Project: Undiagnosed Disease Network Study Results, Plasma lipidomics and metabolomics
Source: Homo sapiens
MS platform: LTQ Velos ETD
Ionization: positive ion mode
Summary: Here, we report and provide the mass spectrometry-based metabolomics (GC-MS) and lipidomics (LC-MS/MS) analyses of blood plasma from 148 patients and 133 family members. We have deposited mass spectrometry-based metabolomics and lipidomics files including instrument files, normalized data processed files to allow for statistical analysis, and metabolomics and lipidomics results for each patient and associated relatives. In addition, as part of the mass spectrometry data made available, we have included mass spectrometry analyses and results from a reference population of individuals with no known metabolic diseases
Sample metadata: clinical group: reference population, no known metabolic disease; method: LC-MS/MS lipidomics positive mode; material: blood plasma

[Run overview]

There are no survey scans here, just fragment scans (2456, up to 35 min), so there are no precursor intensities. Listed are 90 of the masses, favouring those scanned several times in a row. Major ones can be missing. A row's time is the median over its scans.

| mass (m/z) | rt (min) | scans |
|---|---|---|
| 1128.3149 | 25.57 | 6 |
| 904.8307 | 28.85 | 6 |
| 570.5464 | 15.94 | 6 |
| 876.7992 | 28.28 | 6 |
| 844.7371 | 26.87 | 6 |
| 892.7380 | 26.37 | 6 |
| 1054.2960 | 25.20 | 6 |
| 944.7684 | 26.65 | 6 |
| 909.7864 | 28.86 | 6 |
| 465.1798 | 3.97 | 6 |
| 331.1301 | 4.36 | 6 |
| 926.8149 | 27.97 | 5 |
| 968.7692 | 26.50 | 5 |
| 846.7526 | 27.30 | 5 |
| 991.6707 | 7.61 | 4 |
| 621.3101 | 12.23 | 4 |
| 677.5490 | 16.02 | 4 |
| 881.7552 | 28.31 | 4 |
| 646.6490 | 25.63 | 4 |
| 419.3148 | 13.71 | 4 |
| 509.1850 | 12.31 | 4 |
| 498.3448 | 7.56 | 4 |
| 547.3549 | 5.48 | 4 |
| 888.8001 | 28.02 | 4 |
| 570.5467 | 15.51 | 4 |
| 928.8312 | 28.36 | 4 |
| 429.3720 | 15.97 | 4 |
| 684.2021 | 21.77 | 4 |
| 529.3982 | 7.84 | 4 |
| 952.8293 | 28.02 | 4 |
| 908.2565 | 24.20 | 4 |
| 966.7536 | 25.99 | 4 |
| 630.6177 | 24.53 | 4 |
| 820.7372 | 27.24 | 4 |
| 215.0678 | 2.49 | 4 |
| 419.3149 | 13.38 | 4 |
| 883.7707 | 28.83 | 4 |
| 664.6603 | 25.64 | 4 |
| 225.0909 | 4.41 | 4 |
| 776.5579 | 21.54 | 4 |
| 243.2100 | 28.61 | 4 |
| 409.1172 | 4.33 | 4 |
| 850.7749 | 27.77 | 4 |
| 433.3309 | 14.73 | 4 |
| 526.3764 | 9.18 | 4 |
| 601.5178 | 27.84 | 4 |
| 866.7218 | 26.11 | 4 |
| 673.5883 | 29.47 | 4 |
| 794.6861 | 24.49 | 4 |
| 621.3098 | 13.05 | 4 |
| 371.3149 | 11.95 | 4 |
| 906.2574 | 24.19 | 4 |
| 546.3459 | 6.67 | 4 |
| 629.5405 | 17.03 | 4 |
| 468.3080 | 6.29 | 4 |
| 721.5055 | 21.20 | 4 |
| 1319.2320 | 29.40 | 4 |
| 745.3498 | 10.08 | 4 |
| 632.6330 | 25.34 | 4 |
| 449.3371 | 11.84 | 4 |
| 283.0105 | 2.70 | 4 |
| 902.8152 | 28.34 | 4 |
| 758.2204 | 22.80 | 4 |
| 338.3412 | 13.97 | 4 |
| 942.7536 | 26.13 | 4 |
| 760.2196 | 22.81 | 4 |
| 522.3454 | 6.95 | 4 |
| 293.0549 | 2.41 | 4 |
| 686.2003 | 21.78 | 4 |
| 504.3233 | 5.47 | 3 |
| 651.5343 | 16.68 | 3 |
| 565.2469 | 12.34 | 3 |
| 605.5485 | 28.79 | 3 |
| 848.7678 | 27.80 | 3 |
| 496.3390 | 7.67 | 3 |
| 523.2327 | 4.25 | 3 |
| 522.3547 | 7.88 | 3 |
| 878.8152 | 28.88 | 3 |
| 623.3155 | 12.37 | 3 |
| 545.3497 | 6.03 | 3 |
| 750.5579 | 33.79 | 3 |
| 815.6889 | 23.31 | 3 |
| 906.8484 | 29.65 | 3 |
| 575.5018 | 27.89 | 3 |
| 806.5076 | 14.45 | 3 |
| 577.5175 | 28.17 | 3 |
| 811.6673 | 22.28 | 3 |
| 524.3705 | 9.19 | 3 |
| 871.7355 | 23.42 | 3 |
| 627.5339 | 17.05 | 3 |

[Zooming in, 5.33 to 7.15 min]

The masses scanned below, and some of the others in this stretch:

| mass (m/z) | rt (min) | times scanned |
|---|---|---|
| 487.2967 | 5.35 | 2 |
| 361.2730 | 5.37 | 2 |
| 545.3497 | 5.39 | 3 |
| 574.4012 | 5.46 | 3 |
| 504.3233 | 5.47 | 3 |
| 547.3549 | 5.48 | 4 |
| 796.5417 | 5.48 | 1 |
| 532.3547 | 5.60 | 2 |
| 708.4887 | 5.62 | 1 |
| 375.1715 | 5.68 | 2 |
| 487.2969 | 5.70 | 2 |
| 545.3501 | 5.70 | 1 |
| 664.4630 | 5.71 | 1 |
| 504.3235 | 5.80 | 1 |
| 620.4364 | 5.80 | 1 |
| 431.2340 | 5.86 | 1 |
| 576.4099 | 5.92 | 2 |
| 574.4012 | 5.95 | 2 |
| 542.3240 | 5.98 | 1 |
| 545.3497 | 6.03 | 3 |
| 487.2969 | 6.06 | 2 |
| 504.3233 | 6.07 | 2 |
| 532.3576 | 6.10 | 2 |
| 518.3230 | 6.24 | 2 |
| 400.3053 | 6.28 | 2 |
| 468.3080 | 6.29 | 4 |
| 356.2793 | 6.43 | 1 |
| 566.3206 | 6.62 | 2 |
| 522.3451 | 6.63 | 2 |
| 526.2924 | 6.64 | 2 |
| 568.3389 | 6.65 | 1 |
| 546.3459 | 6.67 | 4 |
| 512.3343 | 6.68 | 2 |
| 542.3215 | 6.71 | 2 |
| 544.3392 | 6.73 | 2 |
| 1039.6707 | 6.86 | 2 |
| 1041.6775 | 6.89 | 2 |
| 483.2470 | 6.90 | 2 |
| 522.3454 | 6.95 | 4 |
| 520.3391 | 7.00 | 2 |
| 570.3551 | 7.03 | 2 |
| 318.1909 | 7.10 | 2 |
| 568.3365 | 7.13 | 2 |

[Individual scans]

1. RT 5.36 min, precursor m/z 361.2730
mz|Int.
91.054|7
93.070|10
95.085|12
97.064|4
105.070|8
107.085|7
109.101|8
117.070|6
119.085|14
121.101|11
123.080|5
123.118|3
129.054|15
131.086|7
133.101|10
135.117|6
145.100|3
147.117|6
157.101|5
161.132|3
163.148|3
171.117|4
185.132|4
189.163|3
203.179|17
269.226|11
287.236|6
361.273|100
Composition C23H37O3+; not identified further. (p = 1.00).
Fragment ions: 91.054 C7H7+ | 93.070 C7H9+ | 95.085 C7H11+ | 97.064 C6H9O+ | 105.070 C8H9+ | 107.085 C8H11+ | 109.101 C8H13+ | 117.070 C9H9+ | 119.085 C9H11+ | 121.101 C9H13+ | 123.080 C8H11O+ | 123.118 C9H15+ | 129.054 C6H9O3+ | 131.086 C10H11+ | 133.101 C10H13+ | 135.117 C10H15+ | 145.100 C11H13+ | 147.117 C11H15+ | 157.101 C12H13+ | 161.132 C12H17+ | 163.148 C12H19+ (C11H18O3 lost) | 171.117 C13H15+ (C10H22O3 lost) | 185.132 C14H17+ (C9H20O3 lost) | 189.163 C14H21+ (C9H16O3 lost) | 203.179 C15H23+ (C8H14O3 lost) | 269.226 C20H29+ (C3H8O3 lost) | 287.236 C20H31O+ (C3H6O2 lost) | 361.273 precursor

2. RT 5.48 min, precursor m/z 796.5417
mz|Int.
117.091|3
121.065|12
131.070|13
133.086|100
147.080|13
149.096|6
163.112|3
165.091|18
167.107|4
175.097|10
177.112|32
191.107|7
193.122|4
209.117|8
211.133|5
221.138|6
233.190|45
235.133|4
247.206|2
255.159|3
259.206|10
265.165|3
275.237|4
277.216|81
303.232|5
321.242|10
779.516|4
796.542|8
C40H78NO14+; most likely C40H74O14 as [M+NH4]+. No structure assigned. (p = 0.92).
Structure candidates for C40H74O14 [M+NH4]+, most likely first: Triton X-100.13, CC(C)(C)CC(C)(C)c1ccc(OCCOCCOCCOCCOCCOCCOCCOCCOCCOCCOCCOCCOCCO)cc1, p=46% | CCCCCCCCc1ccc(OCCOCCOCCOCCOCCOCCOCCOCCOCCOCCOCCOCCOCCO)cc1, p=13% | none of these, p=41%
Fragment ions: 121.065 C8H9O+ | 131.070 C6H11O3+ | 133.086 C6H13O3+ | 147.080 C10H11O+ | 149.096 C10H13O+ | 165.091 C10H13O2+ | 175.097 C8H15O4+ | 177.112 C8H17O4+ | 191.107 C12H15O2+ | 209.117 C12H17O3+ | 211.133 C12H19O3+ | 221.138 C10H21O5+ | 233.190 C16H25O+ | 235.133 C14H19O3+ | 259.206 C18H27O+ | 277.216 C18H29O2+ | 303.232 C20H31O2+ | 321.242 C20H33O3+ | 779.516 C40H75O14+ (NH3 lost) | 796.542 precursor

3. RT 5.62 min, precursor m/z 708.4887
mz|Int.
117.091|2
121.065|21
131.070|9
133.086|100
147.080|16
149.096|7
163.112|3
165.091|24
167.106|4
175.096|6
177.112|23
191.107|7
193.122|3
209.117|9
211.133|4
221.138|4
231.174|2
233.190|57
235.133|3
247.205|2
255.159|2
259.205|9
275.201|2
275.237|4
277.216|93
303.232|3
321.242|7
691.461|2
C36H70NO12+; most likely C36H66O12 as [M+NH4]+. No structure assigned. (p = 0.90).
Structure candidates for C36H66O12 [M+NH4]+, most likely first: Octoxynol-11, CC(C)(C)CC(C)(C)c1ccc(OCCOCCOCCOCCOCCOCCOCCOCCOCCOCCOCCO)cc1, p=44% | CCCCCCCCc1ccc(OCCOCCOCCOCCOCCOCCOCCOCCOCCOCCOCCO)cc1, p=20% | none of these, p=36%
Fragment ions: 121.065 C8H9O+ | 131.070 C6H11O3+ | 133.086 C6H13O3+ | 147.080 C10H11O+ | 149.096 C10H13O+ | 165.091 C10H13O2+ | 175.096 C8H15O4+ | 177.112 C8H17O4+ | 191.107 C12H15O2+ | 209.117 C12H17O3+ | 233.190 C16H25O+ | 259.205 C18H27O+ | 275.237 C19H31O+ | 277.216 C18H29O2+ | 321.242 C20H33O3+

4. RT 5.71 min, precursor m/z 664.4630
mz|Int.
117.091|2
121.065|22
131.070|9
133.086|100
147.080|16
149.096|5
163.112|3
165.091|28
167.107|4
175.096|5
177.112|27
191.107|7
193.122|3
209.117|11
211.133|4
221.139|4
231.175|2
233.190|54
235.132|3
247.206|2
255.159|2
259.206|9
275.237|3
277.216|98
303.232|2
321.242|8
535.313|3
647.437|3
C34H66NO11+; most likely C34H62O11 as [M+NH4]+. No structure assigned. (p = 0.97). Class: Benzene and substituted derivatives.
Structure candidates for C34H62O11 [M+NH4]+, most likely first: Oxtoxynol-10, CC(C)(C)CC(C)(C)c1ccc(OCCOCCOCCOCCOCCOCCOCCOCCOCCOCCO)cc1, p=47% | CCCCCCCCc1ccc(OCCOCCOCCOCCOCCOCCOCCOCCOCCOCCO)cc1, p=9% | CCCCCC(C)(C)c1ccc(OCCOCCOCCOCCOCCOCCOCCOCCOCCOCCO)cc1, p=3% | none of these, p=41%
Fragment ions: 121.065 C8H9O+ | 131.070 C6H11O3+ | 133.086 C6H13O3+ | 147.080 C10H11O+ | 149.096 C10H13O+ | 165.091 C10H13O2+ | 175.096 C8H15O4+ | 177.112 C8H17O4+ | 191.107 C12H15O2+ | 209.117 C12H17O3+ | 221.139 C10H21O5+ | 233.190 C16H25O+ | 259.206 C18H27O+ | 277.216 C18H29O2+ | 321.242 C20H33O3+

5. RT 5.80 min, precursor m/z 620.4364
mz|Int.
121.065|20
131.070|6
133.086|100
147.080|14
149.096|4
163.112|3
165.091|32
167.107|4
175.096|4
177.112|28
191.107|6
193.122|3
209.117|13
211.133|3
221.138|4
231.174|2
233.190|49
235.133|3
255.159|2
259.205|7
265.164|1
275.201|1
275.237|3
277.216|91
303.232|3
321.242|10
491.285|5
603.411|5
C32H62NO10+; most likely C32H58O10 as [M+NH4]+. No structure assigned. (p = 1.00). Class: Benzene and substituted derivatives.
Structure candidates for C32H58O10 [M+NH4]+, most likely first: Igepal CA, CC(C)(C)CC(C)(C)c1ccc(OCCOCCOCCOCCOCCOCCOCCOCCOCCO)cc1, p=44% | CCCCCCCCc1ccc(OCCOCCOCCOCCOCCOCCOCCOCCOCCO)cc1, p=14% | none of these, p=42%
Fragment ions: 121.065 C8H9O+ | 131.070 C6H11O3+ | 133.086 C6H13O3+ | 147.080 C10H11O+ | 149.096 C10H13O+ | 165.091 C10H13O2+ | 177.112 C8H17O4+ | 191.107 C12H15O2+ | 209.117 C12H17O3+ | 221.138 C10H21O5+ | 233.190 C16H25O+ | 259.205 C18H27O+ | 277.216 C18H29O2+ | 321.242 C20H33O3+ | 491.285 C24H43O10+ (C8H19N lost) | 603.411 C32H59O10+ (NH3 lost)

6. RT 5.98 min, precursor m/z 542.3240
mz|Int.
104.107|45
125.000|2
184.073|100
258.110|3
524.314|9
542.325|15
Lipid: LPC 20:5 (C28H48NO7P, [M+H]+). The chain is known only by its carbons and double bonds.
Fragment ions: 104.107 C5H14NO+ | 184.073 C5H15NO4P+ | 524.314 C28H47NO6P+ (H2O lost) | 542.325 precursor

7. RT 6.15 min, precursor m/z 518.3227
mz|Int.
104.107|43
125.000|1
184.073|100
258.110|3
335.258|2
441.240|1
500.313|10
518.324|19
lysophosphatidylcholine; LPC 18:3; C26H48NO7P; [M+H]+. Double-bond position and branching are not determined.
Fragment ions: 104.107 C5H14NO+ | 184.073 C5H15NO4P+ | 500.313 C26H47NO6P+ (H2O lost) | 518.324 precursor

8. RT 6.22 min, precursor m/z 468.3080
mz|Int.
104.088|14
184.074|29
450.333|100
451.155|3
Composition C22H47NO7P+; not identified further. A better scan would help confirm this. Much of the strong signal is not assigned to this ion.

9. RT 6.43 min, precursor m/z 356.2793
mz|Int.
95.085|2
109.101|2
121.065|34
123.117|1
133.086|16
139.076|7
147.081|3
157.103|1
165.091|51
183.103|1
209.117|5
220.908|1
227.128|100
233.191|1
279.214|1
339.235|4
Composition C20H38NO4+; not identified further. (p = 1.00). Class: Benzene and substituted derivatives.
Fragment ions: 121.065 C8H9O+ | 139.076 C8H11O2+ | 165.091 C10H13O2+ | 227.128 C12H19O4+ (C8H19N lost)

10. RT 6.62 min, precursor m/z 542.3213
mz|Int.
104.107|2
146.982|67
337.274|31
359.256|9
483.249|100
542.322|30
C26H50NNaO7P+; most likely C26H50NO7P as [M+Na]+. No structure assigned. (p = 0.96).
Fragment ions: 146.982 C2H5NaO4P+ | 337.274 C21H37O3+ | 359.256 C21H36NaO3+ (C5H14NO4P lost) | 483.249 C23H41NaO7P+ (C3H9N lost) | 542.322 precursor

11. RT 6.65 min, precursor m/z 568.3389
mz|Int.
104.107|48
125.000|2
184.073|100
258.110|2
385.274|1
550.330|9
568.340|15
Level 3: LPC 22:6 | C30H50NO7P | [M+H]+.
Fragment ions: 104.107 C5H14NO+ | 184.073 C5H15NO4P+ | 550.330 C30H49NO6P+ (H2O lost) | 568.340 precursor

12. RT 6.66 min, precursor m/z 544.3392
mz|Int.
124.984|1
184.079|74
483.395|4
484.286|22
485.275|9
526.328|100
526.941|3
Composition C28H51NO7P+; not identified further. (p = 0.92).
Fragment ions: 526.328 C28H49NO6P+ (H2O lost)

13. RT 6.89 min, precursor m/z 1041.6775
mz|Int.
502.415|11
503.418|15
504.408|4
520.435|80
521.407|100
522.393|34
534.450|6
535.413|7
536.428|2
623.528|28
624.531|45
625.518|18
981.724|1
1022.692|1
Tentative composition C52H101N2O14P2+. The selected precursor is its M+2 isotope peak.

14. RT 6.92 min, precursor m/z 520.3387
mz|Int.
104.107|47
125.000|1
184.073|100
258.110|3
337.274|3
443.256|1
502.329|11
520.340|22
LPC 18:2, C26H50NO7P, [M+H]+; lysophosphatidylcholine by its class-specific fragments.
Fragment ions: 104.107 C5H14NO+ | 184.073 C5H15NO4P+ | 502.329 C26H49NO6P+ (H2O lost) | 520.340 precursor

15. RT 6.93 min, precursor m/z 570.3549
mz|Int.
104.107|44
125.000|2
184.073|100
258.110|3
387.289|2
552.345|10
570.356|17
Lipid: LPC 22:5 (C30H52NO7P, [M+H]+).
Fragment ions: 104.107 C5H14NO+ | 184.073 C5H15NO4P+ | 552.345 C30H51NO6P+ (H2O lost) | 570.356 precursor

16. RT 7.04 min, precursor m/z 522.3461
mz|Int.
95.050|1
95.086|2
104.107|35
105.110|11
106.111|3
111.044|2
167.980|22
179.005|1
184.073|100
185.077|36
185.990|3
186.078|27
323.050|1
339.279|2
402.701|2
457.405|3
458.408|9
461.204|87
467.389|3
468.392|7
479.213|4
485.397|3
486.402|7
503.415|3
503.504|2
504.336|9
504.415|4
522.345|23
Tentative composition C26H51NO7P+. The selected precursor is its M+2 isotope peak.

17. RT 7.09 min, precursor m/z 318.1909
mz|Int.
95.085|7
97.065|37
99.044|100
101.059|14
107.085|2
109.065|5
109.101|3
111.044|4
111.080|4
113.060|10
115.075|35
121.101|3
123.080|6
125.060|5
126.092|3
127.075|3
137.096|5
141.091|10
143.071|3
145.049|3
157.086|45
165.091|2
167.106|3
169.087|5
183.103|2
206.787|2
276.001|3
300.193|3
C15H28NO6+; most likely C15H24O6 as [M+NH4]+. No structure assigned. (p = 0.87).
Structure candidates for C15H24O6 [M+NH4]+, most likely first: CC=COC1C(C2COC(C)(C)O2)OC2OC(C)(C)OC21, p=11% | none of these, p=89%
Fragment ions: 95.085 C7H11+ | 97.065 C6H9O+ | 99.044 C5H7O2+ | 101.059 C5H9O2+ | 109.065 C7H9O+ | 111.044 C6H7O2+ | 113.060 C6H9O2+ | 115.075 C6H11O2+ | 123.080 C8H11O+ (C7H17NO5 lost) | 125.060 C7H9O2+ (C8H19NO4 lost) | 137.096 C9H13O+ (C6H15NO5 lost) | 141.091 C8H13O2+ (C7H15NO4 lost) | 157.086 C8H13O3+ (C7H15NO3 lost) | 169.087 C9H13O3+ (C6H15NO3 lost)

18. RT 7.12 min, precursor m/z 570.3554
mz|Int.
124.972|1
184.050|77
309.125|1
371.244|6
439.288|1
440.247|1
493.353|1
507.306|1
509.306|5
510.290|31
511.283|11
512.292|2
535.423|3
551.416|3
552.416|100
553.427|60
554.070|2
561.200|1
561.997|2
Tentative composition C30H53NO7P+. A better scan would help confirm this. Much of the strong signal is not assigned to this ion.

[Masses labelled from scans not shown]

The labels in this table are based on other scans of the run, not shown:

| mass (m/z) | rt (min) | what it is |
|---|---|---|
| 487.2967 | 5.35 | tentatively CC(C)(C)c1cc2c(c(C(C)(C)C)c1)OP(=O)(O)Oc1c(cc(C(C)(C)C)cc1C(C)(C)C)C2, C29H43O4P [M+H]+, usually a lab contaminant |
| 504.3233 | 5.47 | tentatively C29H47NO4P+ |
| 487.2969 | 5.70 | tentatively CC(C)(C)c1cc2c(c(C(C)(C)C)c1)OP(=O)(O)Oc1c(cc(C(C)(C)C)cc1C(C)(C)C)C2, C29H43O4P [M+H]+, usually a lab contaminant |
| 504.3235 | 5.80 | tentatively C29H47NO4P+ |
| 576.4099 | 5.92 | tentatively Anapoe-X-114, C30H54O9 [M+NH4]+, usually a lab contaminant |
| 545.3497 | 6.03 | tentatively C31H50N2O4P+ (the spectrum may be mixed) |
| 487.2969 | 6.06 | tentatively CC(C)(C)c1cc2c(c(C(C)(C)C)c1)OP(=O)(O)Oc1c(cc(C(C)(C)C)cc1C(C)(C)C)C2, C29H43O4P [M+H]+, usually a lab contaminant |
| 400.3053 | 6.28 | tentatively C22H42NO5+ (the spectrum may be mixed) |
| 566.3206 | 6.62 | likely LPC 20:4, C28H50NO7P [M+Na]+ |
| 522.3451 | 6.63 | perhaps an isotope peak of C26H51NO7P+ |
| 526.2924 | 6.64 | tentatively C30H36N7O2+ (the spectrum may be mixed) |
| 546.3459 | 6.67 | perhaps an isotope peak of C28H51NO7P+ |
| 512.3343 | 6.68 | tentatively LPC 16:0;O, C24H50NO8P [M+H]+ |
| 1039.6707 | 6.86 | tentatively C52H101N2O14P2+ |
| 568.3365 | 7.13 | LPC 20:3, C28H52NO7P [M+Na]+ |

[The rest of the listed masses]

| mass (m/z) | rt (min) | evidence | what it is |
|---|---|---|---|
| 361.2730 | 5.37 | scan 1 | C23H37O3+ |
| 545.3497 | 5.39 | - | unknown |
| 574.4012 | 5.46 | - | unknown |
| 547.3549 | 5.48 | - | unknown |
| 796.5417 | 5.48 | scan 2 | probably C40H74O14 [M+NH4]+, in a PEG-type series, so probably a contaminant |
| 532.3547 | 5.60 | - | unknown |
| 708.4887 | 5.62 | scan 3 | probably C36H66O12 [M+NH4]+, in a PEG-type series, so probably a contaminant |
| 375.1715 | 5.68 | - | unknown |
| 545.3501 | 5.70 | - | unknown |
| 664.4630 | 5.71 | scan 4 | probably C34H62O11 [M+NH4]+, in a PEG-type series, so probably a contaminant |
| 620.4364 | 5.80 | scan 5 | probably C32H58O10 [M+NH4]+, in a PEG-type series, so probably a contaminant |
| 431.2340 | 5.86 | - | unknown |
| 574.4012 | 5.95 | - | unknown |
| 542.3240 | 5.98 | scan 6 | LPC 20:5, C28H48NO7P [M+H]+ |
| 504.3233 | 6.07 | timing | probably [M+NH4]+ of the molecule that gives 487.2969 (C29H43O4P), usually a lab contaminant |
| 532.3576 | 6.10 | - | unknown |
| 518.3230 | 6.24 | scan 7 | LPC 18:3, C26H48NO7P [M+H]+ |
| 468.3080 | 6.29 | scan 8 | probably C22H47NO7P+ (the spectrum may be mixed) |
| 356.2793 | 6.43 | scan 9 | C20H38NO4+ |
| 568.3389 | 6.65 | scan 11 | LPC 22:6, C30H50NO7P [M+H]+ |
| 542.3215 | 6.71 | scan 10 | probably C26H50NO7P [M+Na]+ |
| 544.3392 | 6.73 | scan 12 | C28H51NO7P+ |
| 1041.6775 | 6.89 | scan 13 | perhaps an isotope peak of C52H101N2O14P2+ |
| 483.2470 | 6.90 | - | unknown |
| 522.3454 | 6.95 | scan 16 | perhaps an isotope peak of C26H51NO7P+ |
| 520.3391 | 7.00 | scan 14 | LPC 18:2, C26H50NO7P [M+H]+ |
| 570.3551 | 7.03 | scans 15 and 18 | LPC 22:5, C30H52NO7P [M+H]+ |
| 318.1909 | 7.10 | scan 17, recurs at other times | probably C15H24O6 [M+NH4]+ (perhaps background, or a peak's tail) |

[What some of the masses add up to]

- At 6.06 min, 2 masses probably come from one molecule, tentatively CC(C)(C)c1cc2c(c(C(C)(C)C)c1)OP(=O)(O)Oc1c(cc(C(C)(C)C)cc1C(C)(C)C)C2 (C29H43O4P), usually a lab contaminant: 487.2969 [M+H]+ and 504.3233 [M+NH4]+.